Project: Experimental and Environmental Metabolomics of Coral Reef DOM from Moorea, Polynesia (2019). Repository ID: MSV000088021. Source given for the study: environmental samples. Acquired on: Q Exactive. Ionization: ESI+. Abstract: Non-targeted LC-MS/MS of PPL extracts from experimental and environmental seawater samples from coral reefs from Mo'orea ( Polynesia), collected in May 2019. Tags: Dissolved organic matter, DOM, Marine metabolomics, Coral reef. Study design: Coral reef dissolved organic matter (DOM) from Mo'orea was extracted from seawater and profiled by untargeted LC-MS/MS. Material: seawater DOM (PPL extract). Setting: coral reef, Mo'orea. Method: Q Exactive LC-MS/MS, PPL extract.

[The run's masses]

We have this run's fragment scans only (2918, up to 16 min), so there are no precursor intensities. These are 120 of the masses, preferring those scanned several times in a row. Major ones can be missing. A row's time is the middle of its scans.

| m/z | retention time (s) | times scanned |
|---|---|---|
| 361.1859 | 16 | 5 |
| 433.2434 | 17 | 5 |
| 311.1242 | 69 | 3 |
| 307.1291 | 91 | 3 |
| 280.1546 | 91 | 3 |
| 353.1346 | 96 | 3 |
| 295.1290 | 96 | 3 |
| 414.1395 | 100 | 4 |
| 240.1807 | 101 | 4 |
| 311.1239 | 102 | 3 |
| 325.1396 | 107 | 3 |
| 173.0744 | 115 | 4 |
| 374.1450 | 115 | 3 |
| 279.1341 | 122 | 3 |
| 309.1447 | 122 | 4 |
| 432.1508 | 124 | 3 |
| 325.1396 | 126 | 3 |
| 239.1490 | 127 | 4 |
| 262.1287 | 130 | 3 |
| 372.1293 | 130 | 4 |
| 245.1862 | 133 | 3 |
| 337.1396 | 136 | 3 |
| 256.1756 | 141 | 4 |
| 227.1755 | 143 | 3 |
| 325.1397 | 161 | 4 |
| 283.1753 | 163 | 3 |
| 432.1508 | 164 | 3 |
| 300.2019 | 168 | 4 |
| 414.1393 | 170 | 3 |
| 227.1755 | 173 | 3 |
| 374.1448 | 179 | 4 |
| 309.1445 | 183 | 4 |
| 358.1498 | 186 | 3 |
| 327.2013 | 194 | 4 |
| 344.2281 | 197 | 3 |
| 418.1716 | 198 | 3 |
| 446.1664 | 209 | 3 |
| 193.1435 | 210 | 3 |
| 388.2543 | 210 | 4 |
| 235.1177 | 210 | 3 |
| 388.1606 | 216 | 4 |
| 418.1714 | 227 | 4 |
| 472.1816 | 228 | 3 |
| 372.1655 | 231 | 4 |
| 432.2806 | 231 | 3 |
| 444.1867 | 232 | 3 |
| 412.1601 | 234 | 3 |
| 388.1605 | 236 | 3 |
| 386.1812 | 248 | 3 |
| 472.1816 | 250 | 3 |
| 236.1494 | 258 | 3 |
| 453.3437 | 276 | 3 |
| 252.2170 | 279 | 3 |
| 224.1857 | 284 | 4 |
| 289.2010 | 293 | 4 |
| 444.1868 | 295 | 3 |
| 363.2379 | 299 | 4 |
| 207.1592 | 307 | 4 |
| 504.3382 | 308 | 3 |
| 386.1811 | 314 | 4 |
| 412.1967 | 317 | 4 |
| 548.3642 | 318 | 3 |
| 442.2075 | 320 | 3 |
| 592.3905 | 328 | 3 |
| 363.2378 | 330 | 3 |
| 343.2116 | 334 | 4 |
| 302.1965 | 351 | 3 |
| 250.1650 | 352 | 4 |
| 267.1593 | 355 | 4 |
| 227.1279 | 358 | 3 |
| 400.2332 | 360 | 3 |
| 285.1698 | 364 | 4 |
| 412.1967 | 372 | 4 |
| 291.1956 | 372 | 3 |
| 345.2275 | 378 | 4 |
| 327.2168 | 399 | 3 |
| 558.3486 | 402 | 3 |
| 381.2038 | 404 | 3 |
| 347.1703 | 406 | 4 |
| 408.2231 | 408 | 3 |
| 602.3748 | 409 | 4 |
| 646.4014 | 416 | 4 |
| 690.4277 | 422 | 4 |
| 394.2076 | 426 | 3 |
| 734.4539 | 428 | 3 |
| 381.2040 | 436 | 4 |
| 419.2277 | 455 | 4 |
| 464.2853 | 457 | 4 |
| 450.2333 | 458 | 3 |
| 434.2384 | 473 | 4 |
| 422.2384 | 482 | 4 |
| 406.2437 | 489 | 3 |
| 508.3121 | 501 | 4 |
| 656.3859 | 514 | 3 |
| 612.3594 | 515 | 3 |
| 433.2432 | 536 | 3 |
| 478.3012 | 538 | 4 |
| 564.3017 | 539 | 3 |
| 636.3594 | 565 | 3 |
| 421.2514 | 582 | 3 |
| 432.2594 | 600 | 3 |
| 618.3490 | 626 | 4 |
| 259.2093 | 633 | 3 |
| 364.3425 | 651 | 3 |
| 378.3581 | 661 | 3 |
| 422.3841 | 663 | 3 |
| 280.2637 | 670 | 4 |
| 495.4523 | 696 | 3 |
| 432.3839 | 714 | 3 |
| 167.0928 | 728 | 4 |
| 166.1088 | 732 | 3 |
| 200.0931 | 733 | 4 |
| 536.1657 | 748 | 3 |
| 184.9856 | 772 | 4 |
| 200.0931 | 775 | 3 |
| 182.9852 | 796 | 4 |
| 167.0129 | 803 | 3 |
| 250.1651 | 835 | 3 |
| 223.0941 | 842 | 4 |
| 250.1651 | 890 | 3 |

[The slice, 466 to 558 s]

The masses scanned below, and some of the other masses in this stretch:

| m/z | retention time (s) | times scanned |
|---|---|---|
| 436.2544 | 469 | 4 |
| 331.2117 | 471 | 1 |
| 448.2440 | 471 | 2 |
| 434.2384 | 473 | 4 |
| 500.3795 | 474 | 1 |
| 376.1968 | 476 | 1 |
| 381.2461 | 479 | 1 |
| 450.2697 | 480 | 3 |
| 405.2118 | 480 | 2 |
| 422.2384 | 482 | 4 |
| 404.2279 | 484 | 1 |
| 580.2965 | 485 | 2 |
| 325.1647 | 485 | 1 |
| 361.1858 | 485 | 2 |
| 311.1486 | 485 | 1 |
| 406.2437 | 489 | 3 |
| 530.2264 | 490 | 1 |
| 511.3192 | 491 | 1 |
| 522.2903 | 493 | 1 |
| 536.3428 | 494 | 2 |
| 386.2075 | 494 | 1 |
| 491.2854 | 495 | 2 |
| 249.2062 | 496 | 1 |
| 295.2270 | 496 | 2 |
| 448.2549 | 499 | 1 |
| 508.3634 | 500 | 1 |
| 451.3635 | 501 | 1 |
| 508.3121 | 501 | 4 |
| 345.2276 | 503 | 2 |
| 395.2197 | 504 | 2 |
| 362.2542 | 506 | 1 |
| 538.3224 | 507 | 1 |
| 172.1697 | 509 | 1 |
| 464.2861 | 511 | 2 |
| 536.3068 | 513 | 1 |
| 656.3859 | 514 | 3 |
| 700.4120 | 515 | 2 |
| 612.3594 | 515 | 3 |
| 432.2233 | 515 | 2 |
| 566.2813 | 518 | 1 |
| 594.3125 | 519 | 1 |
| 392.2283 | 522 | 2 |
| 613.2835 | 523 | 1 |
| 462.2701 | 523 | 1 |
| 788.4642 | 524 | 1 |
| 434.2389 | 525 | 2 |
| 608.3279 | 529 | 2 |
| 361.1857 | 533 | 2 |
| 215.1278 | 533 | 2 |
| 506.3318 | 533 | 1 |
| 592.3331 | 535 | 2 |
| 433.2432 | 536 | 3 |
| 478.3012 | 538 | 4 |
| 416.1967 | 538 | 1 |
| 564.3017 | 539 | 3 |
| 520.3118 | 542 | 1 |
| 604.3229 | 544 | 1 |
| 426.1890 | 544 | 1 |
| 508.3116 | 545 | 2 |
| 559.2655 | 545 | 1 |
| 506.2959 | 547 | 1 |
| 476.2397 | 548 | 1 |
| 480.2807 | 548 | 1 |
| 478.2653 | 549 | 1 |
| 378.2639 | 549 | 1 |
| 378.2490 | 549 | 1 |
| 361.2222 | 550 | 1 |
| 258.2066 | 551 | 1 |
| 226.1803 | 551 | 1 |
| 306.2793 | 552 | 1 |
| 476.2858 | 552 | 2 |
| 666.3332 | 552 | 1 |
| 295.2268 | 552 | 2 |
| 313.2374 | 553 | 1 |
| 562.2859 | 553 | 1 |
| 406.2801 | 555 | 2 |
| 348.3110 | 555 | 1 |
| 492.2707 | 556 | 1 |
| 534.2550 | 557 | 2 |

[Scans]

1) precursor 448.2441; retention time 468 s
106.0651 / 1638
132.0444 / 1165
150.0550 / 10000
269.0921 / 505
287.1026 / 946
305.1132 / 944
Tentative composition C23H34N3O6+. (p = 0.62).
Assigned peaks:
  106.0651: C7H8N+
  132.0444: C8H6NO+
  150.0550: C8H8NO2+
  287.1026: C15H15N2O4+
  305.1132: C15H17N2O5+
Ranked candidates for C23H30N2O6 [M+NH4]+:
  O=C(Nc1ccc(Cc2ccc(NC(=O)OCCCCO)cc2)cc1)OCCCCO, p=14%
  other, p=86%

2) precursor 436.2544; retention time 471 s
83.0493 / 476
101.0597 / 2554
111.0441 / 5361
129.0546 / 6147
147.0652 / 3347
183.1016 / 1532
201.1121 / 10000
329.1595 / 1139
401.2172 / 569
Tentatively (AA-BD)2 linear, O=C(O)CCCCC(=O)OCCCCOC(=O)CCCCC(=O)OCCCCO (C20H34O9, [M+NH4]+). (p = 0.63). Likely class: Hydroxy acids and derivatives.
Assigned peaks:
  83.0493: C5H7O+
  101.0597: C5H9O2+
  111.0441: C6H7O2+
  147.0652: C6H11O4+
  183.1016: C10H15O3+
  201.1121: C10H17O4+
  401.2172: C20H33O8+ (loss of H2O + NH3)
Ranked candidates for C20H34O9 [M+NH4]+:
  (AA-BD)2 linear, O=C(O)CCCCC(=O)OCCCCOC(=O)CCCCC(=O)OCCCCO, p=63%
  other, p=37%

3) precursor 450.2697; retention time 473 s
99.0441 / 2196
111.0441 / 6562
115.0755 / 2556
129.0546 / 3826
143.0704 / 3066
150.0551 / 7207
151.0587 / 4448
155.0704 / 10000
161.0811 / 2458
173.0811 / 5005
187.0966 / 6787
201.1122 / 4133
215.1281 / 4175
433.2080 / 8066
The ion is C21H40NO9+. This scan alone may not settle the call. (p = 0.95).
Assigned peaks:
  99.0441: C5H7O2+
  111.0441: C6H7O2+
  115.0755: C6H11O2+
  143.0704: C7H11O3+
  150.0551: C8H8NO2+
  155.0704: C8H11O3+
  161.0811: C7H13O4+
  173.0811: C8H13O4+
  187.0966: C9H15O4+
  201.1122: C10H17O4+
  215.1281: C11H19O4+

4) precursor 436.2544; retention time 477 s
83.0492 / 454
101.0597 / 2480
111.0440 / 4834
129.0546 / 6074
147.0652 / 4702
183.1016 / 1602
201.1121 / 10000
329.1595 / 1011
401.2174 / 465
Tentatively (AA-BD)2 linear, O=C(O)CCCCC(=O)OCCCCOC(=O)CCCCC(=O)OCCCCO (C20H34O9, [M+NH4]+). (p = 0.63). Likely class: Hydroxy acids and derivatives.
Assigned peaks:
  83.0492: C5H7O+
  101.0597: C5H9O2+
  111.0440: C6H7O2+
  147.0652: C6H11O4+
  183.1016: C10H15O3+
  201.1121: C10H17O4+
  401.2174: C20H33O8+ (loss of H2O + NH3)
Ranked candidates for C20H34O9 [M+NH4]+:
  (AA-BD)2 linear, O=C(O)CCCCC(=O)OCCCCOC(=O)CCCCC(=O)OCCCCO, p=63%
  other, p=37%

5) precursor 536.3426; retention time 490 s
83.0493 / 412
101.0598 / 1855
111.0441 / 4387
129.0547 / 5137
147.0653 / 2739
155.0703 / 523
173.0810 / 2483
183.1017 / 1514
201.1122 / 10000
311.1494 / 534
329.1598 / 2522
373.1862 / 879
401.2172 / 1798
Ion C26H50NO10+, likely [M+NH4]+ of C26H46O10; structure open. (p = 0.84).
Assigned peaks:
  83.0493: C5H7O+
  101.0598: C5H9O2+
  111.0441: C6H7O2+
  147.0653: C6H11O4+
  155.0703: C8H11O3+
  173.0810: C8H13O4+
  183.1017: C10H15O3+
  201.1122: C10H17O4+

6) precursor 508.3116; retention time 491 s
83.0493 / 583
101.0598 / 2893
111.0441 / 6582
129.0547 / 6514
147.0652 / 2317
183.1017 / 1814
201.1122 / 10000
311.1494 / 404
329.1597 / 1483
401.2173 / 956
Likely O=C(CCCCC(=O)OCCCCOC(=O)CCCCC(=O)OCCCCO)OCCCCO (C24H42O10, [M+NH4]+). (p = 0.78). Likely class: Carboxylic acids and derivatives.
Assigned peaks:
  83.0493: C5H7O+
  101.0598: C5H9O2+
  111.0441: C6H7O2+
  147.0652: C6H11O4+
  183.1017: C10H15O3+
  201.1122: C10H17O4+ (piece *C(=O)CCCCC(=O)OCCCCO)
Ranked candidates for C24H42O10 [M+NH4]+:
  O=C(CCCCC(=O)OCCCCOC(=O)CCCCC(=O)OCCCCO)OCCCCO, p=78%
  other, p=22%

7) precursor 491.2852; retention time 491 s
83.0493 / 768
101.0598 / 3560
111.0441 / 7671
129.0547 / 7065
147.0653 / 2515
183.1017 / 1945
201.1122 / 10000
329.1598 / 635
Likely O=C(CCCCC(=O)OCCCCOC(=O)CCCCC(=O)OCCCCO)OCCCCO (C24H42O10, [M+H]+). (p = 0.72). Likely class: Carboxylic acids and derivatives.
Assigned peaks:
  83.0493: C5H7O+
  101.0598: C5H9O2+
  111.0441: C6H7O2+
  147.0653: C6H11O4+
  183.1017: C10H15O3+
  201.1122: C10H17O4+ (piece *C(=O)CCCCC(=O)OCCCCO)
  329.1598: C16H25O7+
Ranked candidates for C24H42O10 [M+H]+:
  O=C(CCCCC(=O)OCCCCOC(=O)CCCCC(=O)OCCCCO)OCCCCO, p=72%
  other, p=28%

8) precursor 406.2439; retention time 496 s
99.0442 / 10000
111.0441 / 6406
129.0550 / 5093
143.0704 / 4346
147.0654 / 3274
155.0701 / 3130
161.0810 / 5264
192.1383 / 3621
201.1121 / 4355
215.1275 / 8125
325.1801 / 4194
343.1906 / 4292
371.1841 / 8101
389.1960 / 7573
Tentative composition C19H36NO8+. (p = 0.84).
Assigned peaks:
  99.0442: C5H7O2+
  111.0441: C6H7O2+
  143.0704: C7H11O3+
  147.0654: C6H11O4+
  155.0701: C8H11O3+
  161.0810: C7H13O4+
  192.1383: C12H18NO+
  201.1121: C10H17O4+
  215.1275: C11H19O4+

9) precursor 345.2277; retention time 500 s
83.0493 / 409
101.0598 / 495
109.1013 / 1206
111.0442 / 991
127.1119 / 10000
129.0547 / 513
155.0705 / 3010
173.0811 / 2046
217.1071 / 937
Tentative composition C18H33O6+. (p = 0.84).
Assigned peaks:
  83.0493: C5H7O+
  101.0598: C5H9O2+
  109.1013: C8H13+
  111.0442: C6H7O2+
  127.1119: C8H15O+
  155.0705: C8H11O3+
  173.0811: C8H13O4+
  217.1071: C10H17O5+

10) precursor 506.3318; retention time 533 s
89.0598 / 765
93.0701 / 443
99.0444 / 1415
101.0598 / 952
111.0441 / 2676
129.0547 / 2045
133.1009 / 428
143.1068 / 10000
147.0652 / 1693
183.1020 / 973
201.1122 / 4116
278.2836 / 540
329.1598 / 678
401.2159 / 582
Small ions: 147.0652 C6H11O4+, 143.1068 C8H15O2+, 111.0441 C6H7O2+, 101.0598 C5H9O2+, 99.0444 C5H7O2+, 89.0598 C4H9O2+. Ranked ion formulas (unconfirmed): C25H48NO9+ 0.43.

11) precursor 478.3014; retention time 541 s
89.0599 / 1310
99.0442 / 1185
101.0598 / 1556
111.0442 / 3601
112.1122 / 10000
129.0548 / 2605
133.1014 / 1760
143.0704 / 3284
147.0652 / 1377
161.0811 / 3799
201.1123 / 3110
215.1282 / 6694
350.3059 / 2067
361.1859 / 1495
Tentative composition C23H44NO9+. (p = 0.84).
Assigned peaks:
  89.0599: C4H9O2+
  99.0442: C5H7O2+
  101.0598: C5H9O2+
  111.0442: C6H7O2+
  133.1014: C10H13+
  143.0704: C7H11O3+
  147.0652: C6H11O4+
  161.0811: C7H13O4+
  201.1123: C10H17O4+
  215.1282: C11H19O4+
  361.1859: C17H29O8+

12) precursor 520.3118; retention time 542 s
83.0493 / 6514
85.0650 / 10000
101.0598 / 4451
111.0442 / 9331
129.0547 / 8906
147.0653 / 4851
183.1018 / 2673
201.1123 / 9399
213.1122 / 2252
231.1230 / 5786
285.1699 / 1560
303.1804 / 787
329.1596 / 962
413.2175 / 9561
Ion C25H46NO10+, likely [M+NH4]+ of C25H42O10; structure open. (p = 0.90).
Assigned peaks:
  83.0493: C5H7O+
  85.0650: C5H9O+
  101.0598: C5H9O2+
  111.0442: C6H7O2+
  147.0653: C6H11O4+
  183.1018: C10H15O3+
  201.1123: C10H17O4+
  213.1122: C11H17O4+
  231.1230: C11H19O5+
  285.1699: C15H25O5+
  303.1804: C15H27O6+
  329.1596: C16H25O7+

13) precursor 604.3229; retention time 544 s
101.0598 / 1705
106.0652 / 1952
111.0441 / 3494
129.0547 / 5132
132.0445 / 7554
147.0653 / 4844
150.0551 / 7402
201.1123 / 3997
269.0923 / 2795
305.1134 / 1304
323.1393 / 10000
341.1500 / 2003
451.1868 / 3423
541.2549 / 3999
Ranked ion formulas (unconfirmed): C31H46N3O9+ 0.63. If C31H46N3O9+: fragment formulas: 541.2549 C29H37N2O8+, 341.1500 C19H21N2O4+, 323.1393 C19H19N2O3+, 305.1134 C15H17N2O5+, 269.0923 C15H13N2O3+, 201.1123 C10H17O4+, 150.0551 C8H8NO2+, 147.0653 C6H11O4+, 132.0445 C8H6NO+, 111.0441 C6H7O2+, 106.0652 C7H8N+, 101.0598 C5H9O2+.

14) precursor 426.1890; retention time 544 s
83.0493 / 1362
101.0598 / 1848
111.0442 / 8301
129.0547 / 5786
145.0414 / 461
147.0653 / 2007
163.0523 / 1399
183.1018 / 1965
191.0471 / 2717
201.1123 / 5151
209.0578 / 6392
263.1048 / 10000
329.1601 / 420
Tentative composition C22H29NNaO6+. Another ion of the same compound would help confirm this. (p = 0.81).
Assigned peaks:
  83.0493: C5H7O+
  101.0598: C5H9O2+
  111.0442: C6H7O2+
  147.0653: C6H11O4+
  183.1018: C10H15O3+
  191.0471: C12H8NaO+
  201.1123: C10H17O4+
  209.0578: C12H10NaO2+
  263.1048: C16H16NaO2+

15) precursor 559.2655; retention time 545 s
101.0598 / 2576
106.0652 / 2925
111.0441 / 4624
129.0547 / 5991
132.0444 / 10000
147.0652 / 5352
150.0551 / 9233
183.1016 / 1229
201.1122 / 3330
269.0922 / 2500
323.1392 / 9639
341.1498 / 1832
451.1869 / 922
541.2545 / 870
Ion C29H39N2O9+, likely [M+H]+ of C29H38N2O9; structure open. (p = 0.88).
Assigned peaks:
  101.0598: C5H9O2+
  106.0652: C7H8N+
  111.0441: C6H7O2+
  132.0444: C8H6NO+
  147.0652: C6H11O4+
  150.0551: C8H8NO2+
  183.1016: C10H15O3+
  201.1122: C10H17O4+
  269.0922: C15H13N2O3+
  323.1392: C19H19N2O3+
  341.1498: C19H21N2O4+
  541.2545: C29H37N2O8+ (loss of H2O)

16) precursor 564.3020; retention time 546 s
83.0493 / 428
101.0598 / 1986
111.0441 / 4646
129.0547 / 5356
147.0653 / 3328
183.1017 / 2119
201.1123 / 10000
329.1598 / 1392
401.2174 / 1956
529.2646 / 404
Ion C26H46NO12+, likely [M+NH4]+ of C26H42O12; structure open. (p = 0.98). Likely class: Carboxylic acids and derivatives.
Assigned peaks:
  83.0493: C5H7O+
  101.0598: C5H9O2+
  111.0441: C6H7O2+
  147.0653: C6H11O4+
  183.1017: C10H15O3+
  201.1123: C10H17O4+
  329.1598: C16H25O7+
  401.2174: C20H33O8+
  529.2646: C26H41O11+ (loss of H2O + NH3)
Ranked candidates for C26H42O12 [M+NH4]+:
  O=C(O)CCCCC(=O)OCCCCOC(=O)CCCCC(=O)OCCCCOC(=O)CCCCC(=O)O (in silico), p=18%
  other, p=82%

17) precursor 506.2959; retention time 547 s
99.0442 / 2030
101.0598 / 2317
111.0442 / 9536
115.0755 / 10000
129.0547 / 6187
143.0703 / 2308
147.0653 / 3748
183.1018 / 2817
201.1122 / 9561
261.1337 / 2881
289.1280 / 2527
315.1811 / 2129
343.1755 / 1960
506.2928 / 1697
Ion C24H44NO10+, likely [M+NH4]+ of C24H40O10; structure open. (p = 0.82).
Assigned peaks:
  99.0442: C5H7O2+
  101.0598: C5H9O2+
  111.0442: C6H7O2+
  115.0755: C6H11O2+
  143.0703: C7H11O3+
  147.0653: C6H11O4+
  183.1018: C10H15O3+
  201.1122: C10H17O4+
  261.1337: C12H21O6+
  289.1280: C13H21O7+
  315.1811: C16H27O6+
  343.1755: C17H27O7+
  506.2928: C24H44NO10+ precursor

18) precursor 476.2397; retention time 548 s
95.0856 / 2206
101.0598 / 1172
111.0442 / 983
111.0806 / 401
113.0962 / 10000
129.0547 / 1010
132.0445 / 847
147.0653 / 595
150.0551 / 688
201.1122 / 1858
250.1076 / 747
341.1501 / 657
Small ions: 147.0653 C6H11O4+, 113.0962 C7H13O+, 111.0442 C6H7O2+, 101.0598 C5H9O2+, 95.0856 C7H11+. Ranked ion formulas (unconfirmed): C24H34N3O7+ 0.32.

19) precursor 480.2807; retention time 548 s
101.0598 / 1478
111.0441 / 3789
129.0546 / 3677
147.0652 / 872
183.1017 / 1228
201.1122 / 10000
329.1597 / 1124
Tentatively O=C(CCCCC(=O)OCCCCOC(=O)CCC(=O)OCCCCO)OCCCCO or a related isomer (C22H38O10, [M+NH4]+). (p = 0.52).
Assigned peaks:
  101.0598: C5H9O2+
  111.0441: C6H7O2+
  147.0652: C6H11O4+
  183.1017: C10H15O3+
  201.1122: C10H17O4+

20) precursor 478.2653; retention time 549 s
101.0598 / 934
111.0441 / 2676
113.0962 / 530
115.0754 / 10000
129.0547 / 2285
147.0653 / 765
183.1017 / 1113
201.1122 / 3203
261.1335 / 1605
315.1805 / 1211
Ion C22H40NO10+, likely [M+NH4]+ of C22H36O10; structure open. (p = 0.99). Likely class: Carboxylic acids and derivatives.
Assigned peaks:
  101.0598: C5H9O2+
  111.0441: C6H7O2+
  113.0962: C7H13O+
  115.0754: C6H11O2+
  147.0653: C6H11O4+
  183.1017: C10H15O3+
  201.1122: C10H17O4+
  261.1335: C12H21O6+
  315.1805: C16H27O6+

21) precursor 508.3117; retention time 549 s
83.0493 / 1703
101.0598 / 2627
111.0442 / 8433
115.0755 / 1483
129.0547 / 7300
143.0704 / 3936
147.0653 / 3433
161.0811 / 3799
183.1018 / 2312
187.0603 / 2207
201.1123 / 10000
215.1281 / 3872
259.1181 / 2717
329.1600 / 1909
Likely O=C(CCCCC(=O)OCCCCOC(=O)CCCCC(=O)OCCCCO)OCCCCO (C24H42O10, [M+NH4]+). (p = 0.74). Likely class: Carboxylic acids and derivatives.
Assigned peaks:
  83.0493: C5H7O+
  101.0598: C5H9O2+
  111.0442: C6H7O2+
  115.0755: C6H11O2+
  143.0704: C7H11O3+
  147.0653: C6H11O4+
  161.0811: C7H13O4+
  183.1018: C10H15O3+
  187.0603: C8H11O5+
  201.1123: C10H17O4+ (piece *C(=O)CCCCC(=O)OCCCCO)
  215.1281: C11H19O4+
  259.1181: C12H19O6+
Ranked candidates for C24H42O10 [M+NH4]+:
  O=C(CCCCC(=O)OCCCCOC(=O)CCCCC(=O)OCCCCO)OCCCCO, p=74%
  other, p=26%

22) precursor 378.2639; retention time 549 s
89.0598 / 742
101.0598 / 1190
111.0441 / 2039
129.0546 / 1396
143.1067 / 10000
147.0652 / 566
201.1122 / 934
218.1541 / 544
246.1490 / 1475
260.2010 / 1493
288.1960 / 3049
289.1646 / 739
The ion is C22H36NO4+. (p = 0.99).
Assigned peaks:
  101.0598: C5H9O2+
  111.0441: C6H7O2+
  143.1067: C8H15O2+
  147.0652: C6H11O4+
  201.1122: C10H17O4+
  218.1541: C14H20NO+
  246.1490: C15H20NO2+
  260.2010: C17H26NO+
  288.1960: C18H26NO2+ (loss of C4H10O2)

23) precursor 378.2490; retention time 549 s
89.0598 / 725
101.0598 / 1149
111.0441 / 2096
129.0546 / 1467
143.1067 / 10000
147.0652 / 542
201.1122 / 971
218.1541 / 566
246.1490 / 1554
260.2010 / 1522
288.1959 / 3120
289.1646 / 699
The ion is C18H36NO7+. (p = 0.99).
Assigned peaks:
  89.0598: C4H9O2+
  101.0598: C5H9O2+
  111.0441: C6H7O2+
  143.1067: C8H15O2+
  147.0652: C6H11O4+
  201.1122: C10H17O4+
  246.1490: C15H20NO2+
  260.2010: C17H26NO+
  288.1959: C18H26NO2+
  289.1646: C14H25O6+ (loss of C4H11NO)

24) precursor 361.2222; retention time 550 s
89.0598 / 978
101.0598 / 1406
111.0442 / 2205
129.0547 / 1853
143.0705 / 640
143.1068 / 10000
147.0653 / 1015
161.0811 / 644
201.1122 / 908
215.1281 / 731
Tentatively 6-[6-(6-hydroxyhexanoyloxy)hexanoyloxy]hexanoic acid, O=C(O)CCCCCOC(=O)CCCCCOC(=O)CCCCCO or a related isomer (C18H32O7, [M+H]+). (p = 0.50). Likely class: Fatty Acyls.
Assigned peaks:
  89.0598: C4H9O2+
  101.0598: C5H9O2+
  111.0442: C6H7O2+
  143.0705: C7H11O3+
  143.1068: C8H15O2+
  147.0653: C6H11O4+
  161.0811: C7H13O4+
  201.1122: C10H17O4+
  215.1281: C11H19O4+

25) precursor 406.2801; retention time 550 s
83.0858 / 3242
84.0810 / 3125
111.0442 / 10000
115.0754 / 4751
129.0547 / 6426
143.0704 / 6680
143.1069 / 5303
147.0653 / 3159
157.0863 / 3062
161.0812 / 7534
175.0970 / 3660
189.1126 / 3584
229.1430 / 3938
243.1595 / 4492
The ion is C20H40NO7+. (p = 0.92).
Assigned peaks:
  83.0858: C6H11+
  111.0442: C6H7O2+
  115.0754: C6H11O2+
  143.0704: C7H11O3+
  143.1069: C8H15O2+
  147.0653: C6H11O4+
  157.0863: C8H13O3+
  161.0812: C7H13O4+
  175.0970: C8H15O4+
  189.1126: C9H17O4+
  229.1430: C12H21O4+
  243.1595: C13H23O4+

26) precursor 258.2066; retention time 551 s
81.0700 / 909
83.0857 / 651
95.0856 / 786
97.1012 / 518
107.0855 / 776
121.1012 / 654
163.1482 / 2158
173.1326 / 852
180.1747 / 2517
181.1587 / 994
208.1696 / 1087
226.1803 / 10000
The ion is C14H28NO3+. (p = 1.00). Likely class: Fatty Acyls.
Assigned peaks:
  81.0700: C6H9+
  83.0857: C6H11+
  95.0856: C7H11+
  97.1012: C7H13+
  107.0855: C8H11+
  121.1012: C9H13+
  163.1482: C12H19+
  173.1326: C13H17+
  180.1747: C12H22N+ (loss of C2H6O3)
  181.1587: C12H21O+ (loss of C2H7NO2)
  208.1696: C13H22NO+
  226.1803: C13H24NO2+ (loss of CH4O)

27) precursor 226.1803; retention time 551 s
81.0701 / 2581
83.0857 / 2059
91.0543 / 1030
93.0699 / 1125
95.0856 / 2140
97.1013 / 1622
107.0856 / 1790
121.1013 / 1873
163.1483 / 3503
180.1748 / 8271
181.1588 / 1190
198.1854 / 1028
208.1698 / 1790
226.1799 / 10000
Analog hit: Brassylic acid | O=C(O)CCCCCCCCCCCC(=O)O | [M+H-H2O]+ | delta -0.9840 | +HN -O. (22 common, 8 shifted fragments) Ion formula C13H24NO2+. Most simply O replaced by NH (such as acid to amide), position undetermined. The scaffold is a hypothesis.
Assigned peaks:
  81.0701: C6H9+
  83.0857: C6H11+
  91.0543: C7H7+
  93.0699: C7H9+
  95.0856: C7H11+
  97.1013: C7H13+
  107.0856: C8H11+
  121.1013: C9H13+
  163.1483: C12H19+ (loss of CH5NO2)
  180.1748: C12H22N+ (loss of CH2O2)
  181.1588: C12H21O+ (loss of CH3NO)
  208.1698: C13H22NO+ (loss of H2O)
  226.1799: C13H24NO2+ precursor

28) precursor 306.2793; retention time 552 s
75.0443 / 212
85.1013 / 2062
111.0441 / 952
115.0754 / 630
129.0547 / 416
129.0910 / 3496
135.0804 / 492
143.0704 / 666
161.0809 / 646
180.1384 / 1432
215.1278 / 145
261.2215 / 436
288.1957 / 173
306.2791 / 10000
Tentative composition C20H36NO+. This scan alone may not settle the call.

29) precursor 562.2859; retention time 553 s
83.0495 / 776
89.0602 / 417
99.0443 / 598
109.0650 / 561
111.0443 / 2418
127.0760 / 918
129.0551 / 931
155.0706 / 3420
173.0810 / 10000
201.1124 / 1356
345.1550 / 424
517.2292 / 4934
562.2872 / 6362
Tentative composition C26H44NO12+. (p = 0.77).
Assigned peaks:
  83.0495: C5H7O+
  89.0602: C4H9O2+
  99.0443: C5H7O2+
  109.0650: C7H9O+
  111.0443: C6H7O2+
  127.0760: C7H11O2+
  155.0706: C8H11O3+
  173.0810: C8H13O4+
  201.1124: C10H17O4+
  345.1550: C16H25O8+
  517.2292: C24H37O12+ (loss of C2H7N)
  562.2872: C26H44NO12+ precursor

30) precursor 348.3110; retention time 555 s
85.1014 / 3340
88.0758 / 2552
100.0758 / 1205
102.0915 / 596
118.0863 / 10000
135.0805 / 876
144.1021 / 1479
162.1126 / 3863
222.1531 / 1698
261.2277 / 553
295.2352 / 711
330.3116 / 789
Ranked ion formulas (unconfirmed): C19H42NO4+ 0.57. If C19H42NO4+: fragments: 162.1126 C7H16NO3+, 135.0805 C9H11O+, 85.1014 C6H13+.

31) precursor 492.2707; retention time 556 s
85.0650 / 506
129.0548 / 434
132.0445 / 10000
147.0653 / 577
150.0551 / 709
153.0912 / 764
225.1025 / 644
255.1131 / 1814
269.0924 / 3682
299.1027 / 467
Ranked ion formulas (unconfirmed): C25H38N3O7+ 0.52. If right, neutral C25H37N3O7, [M+H]+. If C25H38N3O7+: fragments: 269.0924 C15H13N2O3+, 255.1131 C15H15N2O2+, 225.1025 C14H13N2O+, 153.0912 C9H13O2+, 150.0551 C8H8NO2+, 147.0653 C6H11O4+, 132.0445 C8H6NO+, 85.0650 C5H9O+.

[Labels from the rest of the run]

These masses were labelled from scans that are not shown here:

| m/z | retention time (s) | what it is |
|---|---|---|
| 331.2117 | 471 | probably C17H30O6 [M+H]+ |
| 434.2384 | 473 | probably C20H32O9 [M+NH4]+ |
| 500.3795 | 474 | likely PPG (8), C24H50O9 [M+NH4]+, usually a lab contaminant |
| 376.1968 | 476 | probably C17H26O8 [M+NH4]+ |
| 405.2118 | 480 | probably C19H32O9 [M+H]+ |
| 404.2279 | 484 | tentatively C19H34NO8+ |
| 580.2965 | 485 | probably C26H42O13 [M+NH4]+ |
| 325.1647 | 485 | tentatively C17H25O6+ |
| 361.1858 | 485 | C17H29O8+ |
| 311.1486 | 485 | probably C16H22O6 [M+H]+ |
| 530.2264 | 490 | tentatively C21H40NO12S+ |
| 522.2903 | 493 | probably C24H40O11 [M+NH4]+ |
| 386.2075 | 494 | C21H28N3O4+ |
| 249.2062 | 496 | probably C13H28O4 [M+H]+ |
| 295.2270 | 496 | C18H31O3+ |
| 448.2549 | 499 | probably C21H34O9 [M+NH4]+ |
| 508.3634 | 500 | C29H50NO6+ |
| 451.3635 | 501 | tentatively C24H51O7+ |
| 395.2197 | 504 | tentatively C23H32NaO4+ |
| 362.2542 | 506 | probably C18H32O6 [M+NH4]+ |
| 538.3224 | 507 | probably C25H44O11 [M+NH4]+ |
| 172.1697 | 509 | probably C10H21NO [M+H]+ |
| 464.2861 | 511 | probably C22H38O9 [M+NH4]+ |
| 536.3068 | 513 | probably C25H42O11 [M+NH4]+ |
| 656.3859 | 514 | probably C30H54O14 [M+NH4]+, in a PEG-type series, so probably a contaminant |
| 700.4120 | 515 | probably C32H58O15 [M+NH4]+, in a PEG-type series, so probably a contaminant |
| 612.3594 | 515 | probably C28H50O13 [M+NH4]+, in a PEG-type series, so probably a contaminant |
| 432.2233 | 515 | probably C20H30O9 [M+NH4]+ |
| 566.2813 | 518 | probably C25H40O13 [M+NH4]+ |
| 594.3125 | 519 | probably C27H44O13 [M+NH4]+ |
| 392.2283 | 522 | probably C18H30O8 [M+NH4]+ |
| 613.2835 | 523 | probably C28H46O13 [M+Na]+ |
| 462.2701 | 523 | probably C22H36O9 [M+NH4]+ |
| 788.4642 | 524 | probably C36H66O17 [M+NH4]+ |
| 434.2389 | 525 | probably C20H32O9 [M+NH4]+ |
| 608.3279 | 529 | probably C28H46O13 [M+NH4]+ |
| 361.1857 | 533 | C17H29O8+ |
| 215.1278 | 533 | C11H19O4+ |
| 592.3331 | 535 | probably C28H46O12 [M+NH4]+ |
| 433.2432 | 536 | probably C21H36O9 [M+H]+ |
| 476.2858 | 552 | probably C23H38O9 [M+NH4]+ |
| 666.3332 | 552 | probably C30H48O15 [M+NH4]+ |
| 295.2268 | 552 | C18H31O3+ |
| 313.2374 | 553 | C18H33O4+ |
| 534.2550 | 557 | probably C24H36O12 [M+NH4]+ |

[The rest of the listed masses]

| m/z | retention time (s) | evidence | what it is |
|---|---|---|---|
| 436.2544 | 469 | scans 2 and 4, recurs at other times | tentatively (AA-BD)2 linear, C20H34O9 [M+NH4]+, usually a lab contaminant (perhaps background, or a peak's tail) |
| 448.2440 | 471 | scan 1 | tentatively C23H34N3O6+ |
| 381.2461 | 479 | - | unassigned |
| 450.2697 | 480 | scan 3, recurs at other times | probably C21H40NO9+ (perhaps background, or a peak's tail) |
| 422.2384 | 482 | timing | probably [M+NH4]+ of the molecule that gives 405.2118 (C19H32O9) |
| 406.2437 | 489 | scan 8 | tentatively C19H36NO8+ |
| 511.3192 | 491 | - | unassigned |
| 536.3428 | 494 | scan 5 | probably C26H46O10 [M+NH4]+ |
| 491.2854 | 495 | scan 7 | likely O=C(CCCCC(=O)OCCCCOC(=O)CCCCC(=O)OCCCCO)OCCCCO, C24H42O10 [M+H]+, usually a lab contaminant |
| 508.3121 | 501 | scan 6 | likely O=C(CCCCC(=O)OCCCCOC(=O)CCCCC(=O)OCCCCO)OCCCCO, C24H42O10 [M+NH4]+, usually a lab contaminant |
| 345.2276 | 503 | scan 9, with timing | probably [M+H]+ of the molecule that gives 362.2542 (C18H32O6) |
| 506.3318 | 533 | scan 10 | unassigned |
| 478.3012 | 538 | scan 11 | tentatively C23H44NO9+ |
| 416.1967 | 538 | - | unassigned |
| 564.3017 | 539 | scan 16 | probably C26H42O12 [M+NH4]+ |
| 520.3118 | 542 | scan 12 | probably C25H42O10 [M+NH4]+ |
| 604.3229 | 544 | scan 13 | unassigned |
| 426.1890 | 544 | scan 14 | tentatively C22H29NNaO6+ |
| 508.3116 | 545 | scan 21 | likely O=C(CCCCC(=O)OCCCCOC(=O)CCCCC(=O)OCCCCO)OCCCCO, C24H42O10 [M+NH4]+, usually a lab contaminant |
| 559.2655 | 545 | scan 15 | probably C29H38N2O9 [M+H]+ |
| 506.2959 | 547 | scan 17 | probably C24H40O10 [M+NH4]+ |
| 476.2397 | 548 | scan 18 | unassigned |
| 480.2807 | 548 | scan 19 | tentatively O=C(CCCCC(=O)OCCCCOC(=O)CCC(=O)OCCCCO)OCCCCO or an isomer, C22H38O10 [M+NH4]+, usually a lab contaminant |
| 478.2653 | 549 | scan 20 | probably C22H36O10 [M+NH4]+ |
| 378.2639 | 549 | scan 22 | C22H36NO4+ |
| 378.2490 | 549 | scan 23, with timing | probably [M+NH4]+ of the molecule that gives 361.2222 (C18H32O7), usually a lab contaminant |
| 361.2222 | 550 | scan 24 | tentatively 6-[6-(6-hydroxyhexanoyloxy)hexanoyloxy]hexanoic acid or an isomer, C18H32O7 [M+H]+, usually a lab contaminant |
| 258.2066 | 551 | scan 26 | C14H28NO3+ |
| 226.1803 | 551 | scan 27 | C13H24NO2+ |
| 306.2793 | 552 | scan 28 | tentatively C20H36NO+ |
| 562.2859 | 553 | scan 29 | tentatively C26H44NO12+ |
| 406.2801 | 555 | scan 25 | C20H40NO7+ |
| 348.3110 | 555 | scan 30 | unassigned |
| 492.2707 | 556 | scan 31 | unassigned |

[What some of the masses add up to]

- At 480 s, 2 masses probably come from one molecule, C19H32O9: 405.2118 [M+H]+ and 422.2384 [M+NH4]+.
- At 506 s, 2 masses probably come from one molecule, C18H32O6: 362.2542 [M+NH4]+ and 345.2276 [M+H]+.
- At 550 s, 2 masses probably come from one molecule, tentatively 6-[6-(6-hydroxyhexanoyloxy)hexanoyloxy]hexanoic acid or an isomer (C18H32O7), usually a lab contaminant: 361.2222 [M+H]+ and 378.2490 [M+NH4]+.